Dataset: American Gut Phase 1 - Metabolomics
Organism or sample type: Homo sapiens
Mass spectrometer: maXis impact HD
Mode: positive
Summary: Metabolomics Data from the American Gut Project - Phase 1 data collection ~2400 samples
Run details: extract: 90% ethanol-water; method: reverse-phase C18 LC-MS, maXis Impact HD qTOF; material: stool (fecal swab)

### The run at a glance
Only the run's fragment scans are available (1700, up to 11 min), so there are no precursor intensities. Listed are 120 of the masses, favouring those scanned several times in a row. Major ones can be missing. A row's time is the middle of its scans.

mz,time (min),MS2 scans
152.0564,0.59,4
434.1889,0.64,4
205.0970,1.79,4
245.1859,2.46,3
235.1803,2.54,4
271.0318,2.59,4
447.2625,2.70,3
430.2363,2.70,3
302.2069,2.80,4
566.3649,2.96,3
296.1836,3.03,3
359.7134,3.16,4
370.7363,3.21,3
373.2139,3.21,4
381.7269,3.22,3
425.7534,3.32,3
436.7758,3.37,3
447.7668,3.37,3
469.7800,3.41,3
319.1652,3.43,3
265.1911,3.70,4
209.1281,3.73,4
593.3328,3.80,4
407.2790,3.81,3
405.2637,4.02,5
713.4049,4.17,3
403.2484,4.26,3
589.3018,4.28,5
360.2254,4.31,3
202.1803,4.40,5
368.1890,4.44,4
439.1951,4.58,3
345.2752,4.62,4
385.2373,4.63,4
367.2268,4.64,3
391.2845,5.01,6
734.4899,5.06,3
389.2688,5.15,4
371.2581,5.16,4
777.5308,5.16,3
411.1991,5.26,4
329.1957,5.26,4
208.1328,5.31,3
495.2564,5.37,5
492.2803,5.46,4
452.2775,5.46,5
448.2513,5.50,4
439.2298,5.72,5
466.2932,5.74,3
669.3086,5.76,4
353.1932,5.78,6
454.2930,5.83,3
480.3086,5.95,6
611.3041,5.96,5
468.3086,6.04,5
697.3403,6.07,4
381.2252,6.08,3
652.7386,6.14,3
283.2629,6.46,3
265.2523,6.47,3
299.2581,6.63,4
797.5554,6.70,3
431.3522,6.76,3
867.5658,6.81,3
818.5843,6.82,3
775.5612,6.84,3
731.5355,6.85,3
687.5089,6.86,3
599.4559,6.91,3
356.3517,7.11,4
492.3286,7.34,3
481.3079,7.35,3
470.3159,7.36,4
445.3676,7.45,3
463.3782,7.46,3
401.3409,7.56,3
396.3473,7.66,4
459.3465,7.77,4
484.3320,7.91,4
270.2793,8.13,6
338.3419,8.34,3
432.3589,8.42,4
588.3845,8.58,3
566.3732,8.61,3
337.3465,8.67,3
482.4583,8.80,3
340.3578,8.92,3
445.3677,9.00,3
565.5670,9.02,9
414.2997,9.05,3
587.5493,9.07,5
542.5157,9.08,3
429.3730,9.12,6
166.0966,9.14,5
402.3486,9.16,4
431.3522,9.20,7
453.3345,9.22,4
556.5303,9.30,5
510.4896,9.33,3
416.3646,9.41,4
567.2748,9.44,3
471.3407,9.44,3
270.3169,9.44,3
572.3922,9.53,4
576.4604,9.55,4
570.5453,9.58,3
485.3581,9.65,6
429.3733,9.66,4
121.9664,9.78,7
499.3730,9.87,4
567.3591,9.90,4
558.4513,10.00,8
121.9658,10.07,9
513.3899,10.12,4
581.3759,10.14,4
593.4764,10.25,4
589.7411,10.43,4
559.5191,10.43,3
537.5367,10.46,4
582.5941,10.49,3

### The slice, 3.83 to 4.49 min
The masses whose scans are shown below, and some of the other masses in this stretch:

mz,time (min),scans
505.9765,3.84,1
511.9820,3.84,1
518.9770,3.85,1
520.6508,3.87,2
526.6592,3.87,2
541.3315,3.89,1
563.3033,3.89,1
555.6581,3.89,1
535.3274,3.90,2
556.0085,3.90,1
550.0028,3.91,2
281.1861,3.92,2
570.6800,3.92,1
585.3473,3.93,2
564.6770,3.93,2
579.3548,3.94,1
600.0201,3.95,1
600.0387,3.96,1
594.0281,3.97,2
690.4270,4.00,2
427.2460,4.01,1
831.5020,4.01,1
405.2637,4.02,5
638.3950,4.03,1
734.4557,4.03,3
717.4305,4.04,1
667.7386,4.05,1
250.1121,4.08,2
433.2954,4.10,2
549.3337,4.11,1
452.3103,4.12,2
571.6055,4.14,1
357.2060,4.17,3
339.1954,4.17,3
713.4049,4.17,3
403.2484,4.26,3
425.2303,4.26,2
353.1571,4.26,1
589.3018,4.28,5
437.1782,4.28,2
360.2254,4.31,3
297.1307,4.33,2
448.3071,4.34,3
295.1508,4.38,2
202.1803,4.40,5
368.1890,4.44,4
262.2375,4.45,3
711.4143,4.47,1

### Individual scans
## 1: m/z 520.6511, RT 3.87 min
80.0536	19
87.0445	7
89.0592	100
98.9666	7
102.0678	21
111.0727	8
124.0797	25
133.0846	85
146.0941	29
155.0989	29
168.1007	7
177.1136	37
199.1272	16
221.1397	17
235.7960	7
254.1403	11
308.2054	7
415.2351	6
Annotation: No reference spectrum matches. No formula scored well. Low-mass fragments fit 89.0592 C4H9O2+, 87.0445 C4H7O2+.

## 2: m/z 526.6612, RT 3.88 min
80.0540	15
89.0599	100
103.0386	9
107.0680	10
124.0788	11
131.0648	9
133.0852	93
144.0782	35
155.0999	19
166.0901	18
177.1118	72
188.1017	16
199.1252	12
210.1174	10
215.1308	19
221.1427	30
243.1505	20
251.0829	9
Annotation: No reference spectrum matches. No formula scored well. Low-mass fragments fit 103.0386 C4H7O3+, 89.0599 C4H9O2+.

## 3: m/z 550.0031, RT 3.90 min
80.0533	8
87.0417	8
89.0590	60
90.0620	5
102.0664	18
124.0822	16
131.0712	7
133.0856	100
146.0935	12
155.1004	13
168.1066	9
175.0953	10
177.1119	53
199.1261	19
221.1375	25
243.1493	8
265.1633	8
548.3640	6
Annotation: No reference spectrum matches. No formula scored well. Low-mass fragments fit 133.0856 C6H13O3+, 89.0590 C4H9O2+.

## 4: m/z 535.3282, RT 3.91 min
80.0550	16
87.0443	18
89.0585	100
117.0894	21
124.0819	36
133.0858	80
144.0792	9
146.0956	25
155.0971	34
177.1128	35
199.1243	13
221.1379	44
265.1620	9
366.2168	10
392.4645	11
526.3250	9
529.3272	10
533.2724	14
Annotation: Best ion formula, uncertain: C30H47O8+. This scan alone may not settle the call.

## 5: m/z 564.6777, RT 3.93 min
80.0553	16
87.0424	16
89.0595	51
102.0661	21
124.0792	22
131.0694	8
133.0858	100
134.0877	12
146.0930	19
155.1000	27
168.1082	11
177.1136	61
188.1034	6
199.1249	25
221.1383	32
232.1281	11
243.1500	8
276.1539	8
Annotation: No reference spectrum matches. No formula scored well. Low-mass fragments fit 133.0858 C6H13O3+, 102.0661 C3H8N3O+, 89.0595 C4H9O2+.

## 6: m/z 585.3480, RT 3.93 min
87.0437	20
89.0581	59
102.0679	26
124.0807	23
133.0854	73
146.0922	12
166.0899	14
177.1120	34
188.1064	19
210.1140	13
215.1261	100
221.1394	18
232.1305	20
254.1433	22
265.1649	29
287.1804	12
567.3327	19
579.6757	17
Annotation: Best ion formula, uncertain: C27H53O13+. This scan alone may not settle the call.

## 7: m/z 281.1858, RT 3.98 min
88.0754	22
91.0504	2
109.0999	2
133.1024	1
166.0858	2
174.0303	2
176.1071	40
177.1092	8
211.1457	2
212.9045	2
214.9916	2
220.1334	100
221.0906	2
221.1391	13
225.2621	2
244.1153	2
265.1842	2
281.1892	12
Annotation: C15H25N2O3+; most likely C15H24N2O3 as [M+H]+. No structure assigned. Confidence 0.86. Likely class: Benzene and substituted derivatives.
Annotated peaks:
- 220.1334 C13H18NO2+ loss of C2H7NO
- 176.1071 C11H14NO+
- 88.0754 C4H10NO+
Ranked candidates for C15H24N2O3 [M+H]+:
- 48% Tetracaine N-oxide, CCCCNc1ccc(C(=O)OCC[N+](C)(C)[O-])cc1
- 5% CCCCNc1ccc(C(=O)OCCNCCO)cc1 (in silico)
- 47% other

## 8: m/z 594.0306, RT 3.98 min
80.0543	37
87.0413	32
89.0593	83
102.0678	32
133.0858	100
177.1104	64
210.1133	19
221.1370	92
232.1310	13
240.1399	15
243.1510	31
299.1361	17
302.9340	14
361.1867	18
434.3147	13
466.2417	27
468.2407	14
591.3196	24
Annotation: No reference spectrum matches. No formula scored well. Low-mass fragments fit 133.0858 C6H13O3+, 89.0593 C4H9O2+.

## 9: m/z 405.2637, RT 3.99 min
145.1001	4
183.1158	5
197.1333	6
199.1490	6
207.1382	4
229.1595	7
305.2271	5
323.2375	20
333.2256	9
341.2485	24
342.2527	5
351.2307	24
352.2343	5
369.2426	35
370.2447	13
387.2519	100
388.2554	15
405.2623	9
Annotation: C24H37O5+; most likely C24H36O5 as [M+H]+. No structure assigned. Confidence 0.97.
Annotated peaks:
- 405.2623 C24H37O5+ precursor
- 387.2519 C24H35O4+ loss of H2O
- 369.2426 C24H33O3+ loss of 2 H2O
- 351.2307 C24H31O2+ loss of 3 H2O
- 341.2485 C23H33O2+ loss of CH2O2 + H2O
- 323.2375 C23H31O+
- 305.2271 C23H29+
- 183.1158 C14H15+
Ranked candidates for C24H36O5 [M+H]+:
- 19% 7beta-hydroxy-3,12-dioxo-5beta-cholan-24-oate, CC(CCC(=O)O)C1CCC2C3C(O)CC4CC(=O)CCC4(C)C3CC(=O)C12C
- 5% 3alpha-Hydroxy-1,7-dioxo-5beta-cholan-24-oic Acid, CC(CCC(=O)O)C1CCC2C3C(=O)CC4CC(O)CC(=O)C4(C)C3CCC12C
- 5% 6,7-diketolithocholic acid, CC(CCC(=O)O)C1CCC2C3C(=O)C(=O)C4CC(O)CCC4(C)C3CCC12C
- 3% 2beta,3beta-Dihydroxy-6-oxo-5alpha-chol-7-en-24-oic acid, CC(CCC(=O)O)C1CCC2C3=CC(=O)C4CC(O)C(O)CC4(C)C3CCC21C
- 68% other

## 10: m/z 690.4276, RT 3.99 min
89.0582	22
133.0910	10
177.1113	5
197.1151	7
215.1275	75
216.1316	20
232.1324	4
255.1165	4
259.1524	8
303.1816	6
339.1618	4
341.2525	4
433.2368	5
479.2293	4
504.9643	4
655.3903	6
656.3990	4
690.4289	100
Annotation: Best ion formula, uncertain: C31H64NO15+. This ion alone may not settle the call. Confidence 0.68.
Annotated peaks:
- 690.4289 C31H64NO15+ precursor
- 655.3903 C31H59O14+ loss of H2O + NH3
- 259.1524 C13H23O5+
- 255.1165 C20H15+
- 232.1324 C14H18NO2+
- 215.1275 C11H19O4+
- 177.1113 C8H17O4+

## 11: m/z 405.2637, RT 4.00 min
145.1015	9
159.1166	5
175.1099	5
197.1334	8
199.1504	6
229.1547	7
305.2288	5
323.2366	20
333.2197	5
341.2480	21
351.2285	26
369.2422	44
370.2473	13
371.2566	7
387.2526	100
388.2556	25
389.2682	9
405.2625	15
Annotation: C24H36O5, [M+H]+: 3a-7,12-diketo-cholanic-acid or an isomer (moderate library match). CC(CCC(=O)O)C1CCC2C3C(=O)CC4CC(O)CCC4(C)C3CC(=O)C12C Ambiguous: CC(CCC(=O)O)C1CCC2C3C(=O)C(=O)C4CC(O)CCC4(C)C3CCC12C fits too.
Annotated peaks:
- 405.2625 C24H37O5+ precursor
- 387.2526 C24H35O4+ loss of H2O
- 369.2422 C24H33O3+ loss of 2 H2O
- 341.2480 C23H33O2+ loss of CH2O2 + H2O
- 333.2197 C24H29O+
- 323.2366 C23H31O+

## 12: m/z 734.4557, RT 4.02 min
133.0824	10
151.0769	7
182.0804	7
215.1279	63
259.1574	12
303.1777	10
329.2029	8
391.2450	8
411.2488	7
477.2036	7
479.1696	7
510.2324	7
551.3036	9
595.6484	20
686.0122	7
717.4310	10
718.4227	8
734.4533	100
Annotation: Best ion formula, uncertain: C33H68NO16+. This scan alone may not settle the call.

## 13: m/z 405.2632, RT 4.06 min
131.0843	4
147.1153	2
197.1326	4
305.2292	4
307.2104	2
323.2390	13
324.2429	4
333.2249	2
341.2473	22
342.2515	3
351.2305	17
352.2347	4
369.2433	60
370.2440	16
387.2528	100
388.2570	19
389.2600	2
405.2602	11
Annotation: C24H37O5+; most likely C24H36O5 as [M+H]+. No structure assigned. Confidence 0.95. Likely class: Steroids and steroid derivatives.
Annotated peaks:
- 405.2602 C24H37O5+ precursor
- 387.2528 C24H35O4+ loss of H2O
- 369.2433 C24H33O3+ loss of 2 H2O
- 351.2305 C24H31O2+ loss of 3 H2O
- 341.2473 C23H33O2+ loss of CH2O2 + H2O
Ranked candidates for C24H36O5 [M+H]+:
- 19% 7beta-hydroxy-3,12-dioxo-5beta-cholan-24-oate, CC(CCC(=O)O)C1CCC2C3C(O)CC4CC(=O)CCC4(C)C3CC(=O)C12C
- 5% 3alpha-Hydroxy-1,7-dioxo-5beta-cholan-24-oic Acid, CC(CCC(=O)O)C1CCC2C3C(=O)CC4CC(O)CC(=O)C4(C)C3CCC12C
- 5% 6,7-diketolithocholic acid, CC(CCC(=O)O)C1CCC2C3C(=O)C(=O)C4CC(O)CCC4(C)C3CCC12C
- 3% 2beta,3beta-Dihydroxy-6-oxo-5alpha-chol-7-en-24-oic acid, CC(CCC(=O)O)C1CCC2C3=CC(=O)C4CC(O)C(O)CC4(C)C3CCC21C
- 68% other

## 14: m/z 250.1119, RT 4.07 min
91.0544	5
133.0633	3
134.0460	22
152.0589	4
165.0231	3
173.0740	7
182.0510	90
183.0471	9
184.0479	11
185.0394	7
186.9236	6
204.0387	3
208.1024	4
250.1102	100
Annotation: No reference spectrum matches. No formula scored well. Low-mass fragments fit 134.0460 C5H4N5+, 91.0544 C7H7+.

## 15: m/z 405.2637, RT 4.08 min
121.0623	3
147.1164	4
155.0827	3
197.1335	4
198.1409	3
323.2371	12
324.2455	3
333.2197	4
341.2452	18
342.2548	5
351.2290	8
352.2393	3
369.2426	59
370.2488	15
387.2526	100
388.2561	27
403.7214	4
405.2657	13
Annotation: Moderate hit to 3a-7,12-diketo-cholanic-acid, O=C1CC2C(C(=O)CC3CC(O)CCC32C)C2CCC(C(C)CCC(=O)O)C12C; C24H36O5 as [M+H]+. The formula is firmer than the structure. Alternative with the same formula: CC(CCC(=O)O)C1CCC2C3C(=O)C(=O)C4CC(O)CCC4(C)C3CCC12C.
Annotated peaks:
- 405.2657 C24H37O5+ precursor
- 387.2526 C24H35O4+ loss of H2O
- 369.2426 C24H33O3+ loss of 2 H2O
- 323.2371 C23H31O+

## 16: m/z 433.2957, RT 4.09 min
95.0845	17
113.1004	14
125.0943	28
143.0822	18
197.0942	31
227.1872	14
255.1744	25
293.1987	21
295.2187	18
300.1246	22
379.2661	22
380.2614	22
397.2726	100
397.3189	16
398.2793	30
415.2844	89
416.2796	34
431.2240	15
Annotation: Best ion formula, uncertain: C26H41O5+.

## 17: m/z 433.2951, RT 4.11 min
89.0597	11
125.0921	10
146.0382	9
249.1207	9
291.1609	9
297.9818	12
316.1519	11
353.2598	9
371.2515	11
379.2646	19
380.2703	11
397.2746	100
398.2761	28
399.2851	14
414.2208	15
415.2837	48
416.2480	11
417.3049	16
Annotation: The ion is C26H41O5+. Confidence 0.93.
Annotated peaks:
- 415.2837 C26H39O4+ loss of H2O
- 397.2746 C26H37O3+ loss of 2 H2O
- 380.2703 C26H36O2+•

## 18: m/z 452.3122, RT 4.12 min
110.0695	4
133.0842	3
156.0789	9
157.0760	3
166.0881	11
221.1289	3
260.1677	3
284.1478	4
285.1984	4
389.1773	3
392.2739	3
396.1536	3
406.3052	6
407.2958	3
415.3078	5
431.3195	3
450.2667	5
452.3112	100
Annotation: Best ion formula, uncertain: C27H43NNaO3+. This ion alone may not settle the call.

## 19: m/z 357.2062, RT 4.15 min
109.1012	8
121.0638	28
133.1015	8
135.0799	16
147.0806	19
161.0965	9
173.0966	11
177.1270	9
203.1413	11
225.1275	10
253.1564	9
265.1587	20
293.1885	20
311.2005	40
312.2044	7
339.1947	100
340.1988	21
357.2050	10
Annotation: The ion is C22H29O4+. Confidence 1.00.
Annotated peaks:
- 357.2050 C22H29O4+ precursor
- 339.1947 C22H27O3+ loss of H2O
- 311.2005 C21H27O2+ loss of CH2O2
- 293.1885 C21H25O+ loss of CH2O2 + H2O
- 265.1587 C19H21O+ loss of C3H8O3
- 225.1275 C16H17O+
- 177.1270 C12H17O+
- 173.0966 C12H13O+
- 161.0965 C11H13O+
- 147.0806 C10H11O+
- 135.0799 C9H11O+
- 133.1015 C10H13+
- 121.0638 C8H9O+
- 109.1012 C8H13+

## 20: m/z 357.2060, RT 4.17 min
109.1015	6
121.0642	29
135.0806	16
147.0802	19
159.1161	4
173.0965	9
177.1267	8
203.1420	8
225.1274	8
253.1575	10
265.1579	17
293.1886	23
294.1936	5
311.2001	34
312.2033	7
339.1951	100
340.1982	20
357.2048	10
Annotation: The ion is C22H29O4+. Confidence 1.00.
Annotated peaks:
- 357.2048 C22H29O4+ precursor
- 339.1951 C22H27O3+ loss of H2O
- 311.2001 C21H27O2+ loss of CH2O2
- 293.1886 C21H25O+ loss of CH2O2 + H2O
- 265.1579 C19H21O+ loss of C3H8O3
- 253.1575 C18H21O+
- 225.1274 C16H17O+
- 203.1420 C14H19O+
- 177.1267 C12H17O+
- 173.0965 C12H13O+
- 159.1161 C12H15+
- 147.0802 C10H11O+
- 135.0806 C9H11O+
- 121.0642 C8H9O+
- 109.1015 C8H13+

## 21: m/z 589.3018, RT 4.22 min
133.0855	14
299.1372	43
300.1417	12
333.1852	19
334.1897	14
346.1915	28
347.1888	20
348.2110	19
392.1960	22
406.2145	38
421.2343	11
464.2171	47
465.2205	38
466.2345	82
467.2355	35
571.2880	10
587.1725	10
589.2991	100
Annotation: C33H41N4O6+; most likely C33H40N4O6 as [M+H]+. No structure assigned. Confidence 0.93. Likely class: Tetrapyrroles and derivatives.
Annotated peaks:
- 589.2991 C33H41N4O6+ precursor
- 571.2880 C33H39N4O5+ loss of H2O
- 464.2171 C26H30N3O5+
- 421.2343 C22H33N2O6+
- 392.1960 C23H26N3O3+
- 348.2110 C15H30N3O6+
- 347.1888 C23H25NO2+•
- 346.1915 C22H24N3O+
- 334.1897 C21H24N3O+
- 333.1852 C23H25O2+
- 299.1372 C17H19N2O3+
Ranked candidates for C33H40N4O6 [M+H]+:
- 14% CCC1=C(C)C(=CC2=NC(=Cc3[nH]c(CC4NC(=O)C(C)=C4CC)c(C)c3CCC(=O)O)C(CCC(=O)O)=C2C)NC1=O (in silico)
- 86% other

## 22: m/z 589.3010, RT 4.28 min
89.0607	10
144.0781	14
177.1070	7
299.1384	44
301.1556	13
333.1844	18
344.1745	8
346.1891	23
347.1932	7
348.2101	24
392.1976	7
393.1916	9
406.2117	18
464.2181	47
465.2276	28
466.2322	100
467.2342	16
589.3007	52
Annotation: C33H41N4O6+; most likely C33H40N4O6 as [M+H]+. No structure assigned. Confidence 0.92. Likely class: Tetrapyrroles and derivatives.
Annotated peaks:
- 589.3007 C33H41N4O6+ precursor
- 466.2322 C26H32N3O5+
- 465.2276 C28H33O6+
- 464.2181 C26H30N3O5+
- 406.2117 C24H28N3O3+
- 393.1916 C22H25N4O3+
- 346.1891 C19H26N2O4+•
- 344.1745 C22H22N3O+
- 333.1844 C23H25O2+
- 301.1556 C20H19N3+•
- 299.1384 C17H19N2O3+
Ranked candidates for C33H40N4O6 [M+H]+:
- 12% CC=C1C(=CC2=NC(=Cc3[nH]c(CC4NC(=O)C(CC)=C4C)c(C)c3CCC(=O)O)C(CCC(=O)O)=C2C)NC(=O)C1C (in silico)
- 88% other

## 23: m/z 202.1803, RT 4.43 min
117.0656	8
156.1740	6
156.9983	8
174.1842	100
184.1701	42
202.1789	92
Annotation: C11H24NO2+; most likely C11H23NO2 as [M+H]+. No structure assigned. Confidence 0.97.
Annotated peaks:
- 202.1789 C11H24NO2+ precursor
- 184.1701 C11H22NO+ loss of H2O
- 174.1842 C10H24NO+ loss of CO
- 156.1740 C10H22N+ loss of CH2O2
Ranked candidates for C11H23NO2 [M+H]+:
- 18% CCCCCCCCN(C=O)CCO (in silico)
- 82% other

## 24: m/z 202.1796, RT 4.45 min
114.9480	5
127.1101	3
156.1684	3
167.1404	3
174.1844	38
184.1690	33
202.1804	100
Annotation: C11H24NO2+; most likely C11H23NO2 as [M+H]+. No structure assigned. Confidence 0.93.
Annotated peaks:
- 202.1804 C11H24NO2+ precursor
- 184.1690 C11H22NO+ loss of H2O
- 174.1844 C10H24NO+ loss of CO

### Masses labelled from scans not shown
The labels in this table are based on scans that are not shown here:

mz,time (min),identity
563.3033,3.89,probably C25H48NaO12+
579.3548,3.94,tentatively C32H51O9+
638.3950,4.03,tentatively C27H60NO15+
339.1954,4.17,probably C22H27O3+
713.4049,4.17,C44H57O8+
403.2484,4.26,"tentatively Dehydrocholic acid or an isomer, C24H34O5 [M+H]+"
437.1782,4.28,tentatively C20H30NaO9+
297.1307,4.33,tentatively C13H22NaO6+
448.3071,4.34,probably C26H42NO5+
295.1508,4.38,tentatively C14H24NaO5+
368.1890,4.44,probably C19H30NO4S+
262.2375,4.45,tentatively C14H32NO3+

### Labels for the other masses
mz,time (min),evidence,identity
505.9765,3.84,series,"likely an ethoxylated polymer, one of a series 44.026 Da apart in neutral mass"
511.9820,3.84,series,"likely an ethoxylated polymer, one of a series 44.026 Da apart in neutral mass"
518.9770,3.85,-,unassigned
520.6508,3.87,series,"likely an ethoxylated polymer, one of a series 44.026 Da apart in neutral mass"
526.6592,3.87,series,"likely an ethoxylated polymer, one of a series 44.026 Da apart in neutral mass"
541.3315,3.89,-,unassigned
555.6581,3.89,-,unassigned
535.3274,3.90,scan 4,"tentatively C30H47O8+, in a PEG-type series, so probably a contaminant"
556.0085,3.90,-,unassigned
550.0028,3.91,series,"likely an ethoxylated polymer, one of a series 44.026 Da apart in neutral mass"
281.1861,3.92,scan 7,probably C15H24N2O3 [M+H]+
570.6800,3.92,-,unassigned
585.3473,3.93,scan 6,tentatively C27H53O13+
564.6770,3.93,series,"likely an ethoxylated polymer, one of a series 44.026 Da apart in neutral mass"
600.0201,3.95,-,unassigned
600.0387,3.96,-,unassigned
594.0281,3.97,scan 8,unassigned
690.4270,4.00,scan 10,tentatively C31H64NO15+
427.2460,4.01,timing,"probably [M+Na]+ of the molecule that gives 405.2637 (tentatively 3a-7,12-diketo-cholanic-acid or an isomer)"
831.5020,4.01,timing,"probably [2M+Na]+ of the molecule that gives 405.2637 (tentatively 3a-7,12-diketo-cholanic-acid or an isomer)"
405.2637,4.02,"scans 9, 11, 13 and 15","tentatively 3a-7,12-diketo-cholanic-acid or an isomer, C24H36O5 [M+H]+"
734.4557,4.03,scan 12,tentatively C33H68NO16+
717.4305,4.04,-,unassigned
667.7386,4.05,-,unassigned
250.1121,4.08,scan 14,unassigned
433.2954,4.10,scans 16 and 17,tentatively C26H41O5+
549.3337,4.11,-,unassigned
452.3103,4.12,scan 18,tentatively C27H43NNaO3+
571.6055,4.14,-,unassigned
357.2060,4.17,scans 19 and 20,C22H29O4+
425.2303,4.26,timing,probably [M+Na]+ of the molecule that gives 403.2484 (tentatively Dehydrocholic acid or an isomer)
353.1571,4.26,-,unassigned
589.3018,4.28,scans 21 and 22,probably C33H40N4O6 [M+H]+
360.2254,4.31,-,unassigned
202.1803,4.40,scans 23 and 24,probably C11H23NO2 [M+H]+
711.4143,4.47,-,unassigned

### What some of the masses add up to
- At 4.02 min, 3 masses probably come from one molecule, tentatively 3a-7,12-diketo-cholanic-acid or an isomer (C24H36O5): 405.2637 [M+H]+, 427.2460 [M+Na]+ and 831.5020 [2M+Na]+.
- At 4.26 min, 2 masses probably come from one molecule, tentatively Dehydrocholic acid or an isomer (C24H34O5): 403.2484 [M+H]+ and 425.2303 [M+Na]+.